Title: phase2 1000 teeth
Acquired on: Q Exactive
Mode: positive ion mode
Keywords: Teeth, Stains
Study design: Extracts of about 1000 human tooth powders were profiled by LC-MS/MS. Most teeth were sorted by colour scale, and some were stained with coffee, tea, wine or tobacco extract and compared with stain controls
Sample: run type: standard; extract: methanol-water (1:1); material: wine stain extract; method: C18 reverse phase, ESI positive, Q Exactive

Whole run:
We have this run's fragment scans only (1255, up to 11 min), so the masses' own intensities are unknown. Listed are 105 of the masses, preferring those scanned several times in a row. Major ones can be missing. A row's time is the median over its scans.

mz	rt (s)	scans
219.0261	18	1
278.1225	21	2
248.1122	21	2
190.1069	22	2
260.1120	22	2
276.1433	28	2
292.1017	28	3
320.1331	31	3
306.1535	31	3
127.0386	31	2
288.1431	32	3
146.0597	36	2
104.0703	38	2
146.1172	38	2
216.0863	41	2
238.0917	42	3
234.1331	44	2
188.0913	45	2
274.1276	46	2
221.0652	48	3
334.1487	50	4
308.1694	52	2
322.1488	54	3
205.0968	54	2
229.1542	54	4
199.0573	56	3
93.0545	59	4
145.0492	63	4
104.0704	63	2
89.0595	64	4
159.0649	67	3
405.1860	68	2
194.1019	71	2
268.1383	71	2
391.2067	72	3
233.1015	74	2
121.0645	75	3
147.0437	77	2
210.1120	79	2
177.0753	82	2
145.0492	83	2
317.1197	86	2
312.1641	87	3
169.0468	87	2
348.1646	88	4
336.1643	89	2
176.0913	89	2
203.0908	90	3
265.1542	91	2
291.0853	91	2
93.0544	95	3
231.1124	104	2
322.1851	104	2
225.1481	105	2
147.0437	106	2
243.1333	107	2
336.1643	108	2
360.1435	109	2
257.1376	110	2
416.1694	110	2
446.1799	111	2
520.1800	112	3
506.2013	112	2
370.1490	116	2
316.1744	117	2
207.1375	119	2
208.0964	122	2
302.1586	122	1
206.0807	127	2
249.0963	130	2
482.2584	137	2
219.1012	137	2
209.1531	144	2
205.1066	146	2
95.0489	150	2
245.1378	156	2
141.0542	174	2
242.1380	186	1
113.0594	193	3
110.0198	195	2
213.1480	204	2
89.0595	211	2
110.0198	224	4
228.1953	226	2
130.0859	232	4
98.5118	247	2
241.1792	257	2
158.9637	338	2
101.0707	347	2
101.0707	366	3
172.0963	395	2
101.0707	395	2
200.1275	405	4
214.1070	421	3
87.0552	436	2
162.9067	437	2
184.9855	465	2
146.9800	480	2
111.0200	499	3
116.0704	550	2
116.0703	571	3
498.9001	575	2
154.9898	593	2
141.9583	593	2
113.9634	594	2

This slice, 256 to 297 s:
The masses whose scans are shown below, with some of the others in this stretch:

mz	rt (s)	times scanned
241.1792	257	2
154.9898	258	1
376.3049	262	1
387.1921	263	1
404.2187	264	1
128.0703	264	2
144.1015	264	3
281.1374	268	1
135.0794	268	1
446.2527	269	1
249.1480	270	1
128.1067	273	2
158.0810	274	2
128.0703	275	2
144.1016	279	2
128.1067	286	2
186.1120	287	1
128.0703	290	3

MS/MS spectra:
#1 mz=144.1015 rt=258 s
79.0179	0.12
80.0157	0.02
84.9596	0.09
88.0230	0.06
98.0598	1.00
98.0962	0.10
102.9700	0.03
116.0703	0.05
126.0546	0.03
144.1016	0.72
Ion formula C7H14NO2+; adduct and structure open.
Peak formulas, by exact mass:
- 79.0179 C5H3O+
- 98.0598 C5H8NO+ (C2H6O lost)
- 98.0962 C6H12N+ (CH2O2 lost)
- 116.0703 C5H10NO2+ (C2H4 lost)
- 144.1016 C7H14NO2+ precursor

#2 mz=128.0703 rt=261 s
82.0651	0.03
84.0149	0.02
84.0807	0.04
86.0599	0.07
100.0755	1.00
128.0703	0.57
Ion formula C6H10NO2+; adduct and structure open.
Peak formulas, by exact mass:
- 86.0599 C4H8NO+ (C2H2O lost)
- 100.0755 C5H10NO+ (CO lost)
- 128.0703 C6H10NO2+ precursor

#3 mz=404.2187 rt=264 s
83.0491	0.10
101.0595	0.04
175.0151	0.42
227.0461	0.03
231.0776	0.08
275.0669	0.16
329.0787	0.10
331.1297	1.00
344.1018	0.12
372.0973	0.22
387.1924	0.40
Reads as metal adduct ion.

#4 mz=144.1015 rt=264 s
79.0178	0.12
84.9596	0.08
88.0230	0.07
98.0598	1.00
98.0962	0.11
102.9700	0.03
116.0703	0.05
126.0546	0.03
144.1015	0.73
Ion formula C7H14NO2+; adduct and structure open.
Peak formulas, by exact mass:
- 79.0178 C5H3O+
- 98.0598 C5H8NO+ (C2H6O lost)
- 98.0962 C6H12N+ (CH2O2 lost)
- 116.0703 C5H10NO2+ (C2H4 lost)
- 144.1015 C7H14NO2+ precursor

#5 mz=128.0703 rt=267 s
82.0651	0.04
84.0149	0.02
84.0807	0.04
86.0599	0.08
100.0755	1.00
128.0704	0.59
Ion formula C6H10NO2+; adduct and structure open.
Peak formulas, by exact mass:
- 86.0599 C4H8NO+ (C2H2O lost)
- 100.0755 C5H10NO+ (CO lost)
- 128.0704 C6H10NO2+ precursor

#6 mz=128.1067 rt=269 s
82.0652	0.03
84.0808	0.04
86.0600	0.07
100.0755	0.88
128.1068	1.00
Ion formula C7H14NO+; adduct and structure open.
Peak formulas, by exact mass:
- 84.0808 C5H10N+ (C2H4O lost)
- 86.0600 C4H8NO+ (C3H6 lost)
- 100.0755 C5H10NO+ (C2H4 lost)
- 128.1068 C7H14NO+ precursor

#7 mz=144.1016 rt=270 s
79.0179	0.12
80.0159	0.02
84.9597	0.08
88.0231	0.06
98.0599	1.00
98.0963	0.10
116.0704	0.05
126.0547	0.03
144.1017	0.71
Ion formula C7H14NO2+; adduct and structure open.
Peak formulas, by exact mass:
- 79.0179 C5H3O+
- 98.0599 C5H8NO+ (C2H6O lost)
- 98.0963 C6H12N+ (CH2O2 lost)
- 116.0704 C5H10NO2+ (C2H4 lost)
- 144.1017 C7H14NO2+ precursor

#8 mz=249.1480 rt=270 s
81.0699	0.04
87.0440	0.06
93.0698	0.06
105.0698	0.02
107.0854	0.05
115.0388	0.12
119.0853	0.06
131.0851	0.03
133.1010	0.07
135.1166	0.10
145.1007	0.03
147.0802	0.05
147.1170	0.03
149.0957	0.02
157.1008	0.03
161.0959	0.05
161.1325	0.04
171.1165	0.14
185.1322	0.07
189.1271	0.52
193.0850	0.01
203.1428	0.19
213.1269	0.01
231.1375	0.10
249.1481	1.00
Ion formula C15H21O3+; adduct and structure open.
Peak formulas, by exact mass:
- 81.0699 C6H9+ (C9H12O3 lost)
- 87.0440 C4H7O2+ (C11H14O lost)
- 93.0698 C7H9+ (C8H12O3 lost)
- 107.0854 C8H11+ (C7H10O3 lost)
- 115.0388 C5H7O3+ (C10H14 lost)
- 119.0853 C9H11+ (C6H10O3 lost)
- 131.0851 C10H11+ (C5H10O3 lost)
- 133.1010 C10H13+ (C5H8O3 lost)
- 135.1166 C10H15+ (C5H6O3 lost)
- 145.1007 C11H13+ (C4H8O3 lost)
- 147.0802 C10H11O+ (C5H10O2 lost)
- 147.1170 C11H15+ (C4H6O3 lost)
- 157.1008 C12H13+ (C3H8O3 lost)
- 161.0959 C11H13O+ (C4H8O2 lost)
- 161.1325 C12H17+ (C3H4O3 lost)
- 171.1165 C13H15+ (C2H6O3 lost)
- 185.1322 C14H17+ (CH2O2 + H2O lost)
- 189.1271 C13H17O+ (C2H4O2 lost)
- 203.1428 C14H19O+ (CH2O2 lost)
- 231.1375 C15H19O2+ (H2O lost)
- 249.1481 C15H21O3+ precursor

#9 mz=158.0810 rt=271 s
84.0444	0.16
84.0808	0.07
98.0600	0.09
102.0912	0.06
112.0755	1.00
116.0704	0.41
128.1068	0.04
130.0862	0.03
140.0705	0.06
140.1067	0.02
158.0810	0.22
Ion C7H12NO3+, likely [M+H]+ of C7H11NO3; structure open.
Peak formulas, by exact mass:
- 84.0444 C4H6NO+ (C3H6O2 lost)
- 84.0808 C5H10N+ (C2H2O3 lost)
- 98.0600 C5H8NO+ (C2H4O2 lost)
- 102.0912 C5H12NO+ (C2O2 lost)
- 112.0755 C6H10NO+ (CH2O2 lost)
- 116.0704 C5H10NO2+ (C2H2O lost)
- 140.0705 C7H10NO2+ (H2O lost)
- 158.0810 C7H12NO3+ precursor
Possible structures for C7H11NO3 [M+H]+ (probability):
- N-acetylproline, CC(=O)N1CCCC1C(=O)O: 17%
- none of these: 83%

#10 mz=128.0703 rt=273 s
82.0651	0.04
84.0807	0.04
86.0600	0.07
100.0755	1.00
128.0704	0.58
Ion formula C6H10NO2+; adduct and structure open.
Peak formulas, by exact mass:
- 86.0600 C4H8NO+ (C2H2O lost)
- 100.0755 C5H10NO+ (CO lost)
- 128.0704 C6H10NO2+ precursor

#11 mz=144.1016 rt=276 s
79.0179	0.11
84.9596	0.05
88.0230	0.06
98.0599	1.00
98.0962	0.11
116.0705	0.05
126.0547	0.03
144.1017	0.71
Ion formula C7H14NO2+; adduct and structure open.
Peak formulas, by exact mass:
- 79.0179 C5H3O+
- 98.0599 C5H8NO+ (C2H6O lost)
- 98.0962 C6H12N+ (CH2O2 lost)
- 116.0705 C5H10NO2+ (C2H4 lost)
- 144.1017 C7H14NO2+ precursor

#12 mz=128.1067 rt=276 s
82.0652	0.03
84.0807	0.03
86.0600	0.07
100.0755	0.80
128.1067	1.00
Ion formula C7H14NO+; adduct and structure open.
Peak formulas, by exact mass:
- 84.0807 C5H10N+ (C2H4O lost)
- 86.0600 C4H8NO+ (C3H6 lost)
- 100.0755 C5H10NO+ (C2H4 lost)
- 128.1067 C7H14NO+ precursor

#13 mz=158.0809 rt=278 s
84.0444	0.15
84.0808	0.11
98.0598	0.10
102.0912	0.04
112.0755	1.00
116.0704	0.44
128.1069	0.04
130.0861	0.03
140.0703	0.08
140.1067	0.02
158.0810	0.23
Ion C7H12NO3+, likely [M+H]+ of C7H11NO3; structure open.
Peak formulas, by exact mass:
- 84.0444 C4H6NO+ (C3H6O2 lost)
- 84.0808 C5H10N+ (C2H2O3 lost)
- 98.0598 C5H8NO+ (C2H4O2 lost)
- 102.0912 C5H12NO+ (C2O2 lost)
- 112.0755 C6H10NO+ (CH2O2 lost)
- 116.0704 C5H10NO2+ (C2H2O lost)
- 140.0703 C7H10NO2+ (H2O lost)
- 158.0810 C7H12NO3+ precursor
Possible structures for C7H11NO3 [M+H]+ (probability):
- N-acetylproline, CC(=O)N1CCCC1C(=O)O: 17%
- none of these: 83%

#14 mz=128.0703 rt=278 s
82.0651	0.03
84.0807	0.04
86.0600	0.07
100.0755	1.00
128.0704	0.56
Ion formula C6H10NO2+; adduct and structure open.
Peak formulas, by exact mass:
- 86.0600 C4H8NO+ (C2H2O lost)
- 100.0755 C5H10NO+ (CO lost)
- 128.0704 C6H10NO2+ precursor

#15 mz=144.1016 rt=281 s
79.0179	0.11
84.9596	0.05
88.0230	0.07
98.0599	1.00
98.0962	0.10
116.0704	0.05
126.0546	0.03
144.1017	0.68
Ion formula C7H14NO2+; adduct and structure open.
Peak formulas, by exact mass:
- 79.0179 C5H3O+
- 98.0599 C5H8NO+ (C2H6O lost)
- 98.0962 C6H12N+ (CH2O2 lost)
- 116.0704 C5H10NO2+ (C2H4 lost)
- 144.1017 C7H14NO2+ precursor

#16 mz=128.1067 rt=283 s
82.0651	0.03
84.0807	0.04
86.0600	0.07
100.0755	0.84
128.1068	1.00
Ion formula C7H14NO+; adduct and structure open.
Peak formulas, by exact mass:
- 84.0807 C5H10N+ (C2H4O lost)
- 86.0600 C4H8NO+ (C3H6 lost)
- 100.0755 C5H10NO+ (C2H4 lost)
- 128.1068 C7H14NO+ precursor

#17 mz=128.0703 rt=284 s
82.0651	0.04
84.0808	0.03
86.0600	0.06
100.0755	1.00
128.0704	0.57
Ion formula C6H10NO2+; adduct and structure open.
Peak formulas, by exact mass:
- 86.0600 C4H8NO+ (C2H2O lost)
- 100.0755 C5H10NO+ (CO lost)
- 128.0704 C6H10NO2+ precursor

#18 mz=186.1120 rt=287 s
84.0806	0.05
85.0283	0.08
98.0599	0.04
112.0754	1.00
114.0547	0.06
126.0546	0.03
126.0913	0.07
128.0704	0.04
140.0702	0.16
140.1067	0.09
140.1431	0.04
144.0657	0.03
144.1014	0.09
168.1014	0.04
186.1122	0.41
Ion formula C9H16NO3+; adduct and structure open.
Peak formulas, by exact mass:
- 84.0806 C5H10N+ (C4H6O3 lost)
- 85.0283 C4H5O2+ (C5H11NO lost)
- 112.0754 C6H10NO+ (C3H6O2 lost)
- 114.0547 C5H8NO2+ (C4H8O lost)
- 126.0913 C7H12NO+ (C2H4O2 lost)
- 140.0702 C7H10NO2+ (C2H6O lost)
- 140.1067 C8H14NO+ (CH2O2 lost)
- 144.1014 C7H14NO2+ (C2H2O lost)
- 168.1014 C9H14NO2+ (H2O lost)
- 186.1122 C9H16NO3+ precursor

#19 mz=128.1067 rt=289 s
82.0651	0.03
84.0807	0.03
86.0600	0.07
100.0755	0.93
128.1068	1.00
Ion formula C7H14NO+; adduct and structure open.
Peak formulas, by exact mass:
- 86.0600 C4H8NO+ (C3H6 lost)
- 100.0755 C5H10NO+ (C2H4 lost)
- 128.1068 C7H14NO+ precursor

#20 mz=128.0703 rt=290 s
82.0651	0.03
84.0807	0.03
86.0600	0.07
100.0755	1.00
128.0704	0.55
Ion formula C6H10NO2+; adduct and structure open.
Peak formulas, by exact mass:
- 86.0600 C4H8NO+ (C2H2O lost)
- 100.0755 C5H10NO+ (CO lost)
- 128.0704 C6H10NO2+ precursor

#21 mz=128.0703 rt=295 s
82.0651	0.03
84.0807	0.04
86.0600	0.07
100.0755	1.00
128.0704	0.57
Ion formula C6H10NO2+; adduct and structure open.
Peak formulas, by exact mass:
- 86.0600 C4H8NO+ (C2H2O lost)
- 100.0755 C5H10NO+ (CO lost)
- 128.0704 C6H10NO2+ precursor

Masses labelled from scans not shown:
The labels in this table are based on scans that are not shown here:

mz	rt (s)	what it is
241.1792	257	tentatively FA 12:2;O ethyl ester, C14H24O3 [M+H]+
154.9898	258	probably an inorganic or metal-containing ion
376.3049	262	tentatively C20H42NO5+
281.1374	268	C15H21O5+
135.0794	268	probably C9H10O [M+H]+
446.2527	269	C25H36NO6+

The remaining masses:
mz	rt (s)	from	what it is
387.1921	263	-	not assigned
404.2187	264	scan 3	probably a metal adduct ion
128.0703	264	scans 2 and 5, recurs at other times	C6H10NO2+ (perhaps background, or a peak's tail)
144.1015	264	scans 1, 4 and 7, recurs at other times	C7H14NO2+ (perhaps background, or a peak's tail)
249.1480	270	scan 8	C15H21O3+
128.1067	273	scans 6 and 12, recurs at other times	C7H14NO+ (perhaps background, or a peak's tail)
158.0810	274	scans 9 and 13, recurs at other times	probably C7H11NO3 [M+H]+ (perhaps background, or a peak's tail)
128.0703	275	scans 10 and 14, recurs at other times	C6H10NO2+ (perhaps background, or a peak's tail)
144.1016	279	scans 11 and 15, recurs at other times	C7H14NO2+ (perhaps background, or a peak's tail)
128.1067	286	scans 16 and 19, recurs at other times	C7H14NO+ (perhaps background, or a peak's tail)
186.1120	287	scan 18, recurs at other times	C9H16NO3+ (perhaps background, or a peak's tail)
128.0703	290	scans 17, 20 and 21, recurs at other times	C6H10NO2+ (perhaps background, or a peak's tail)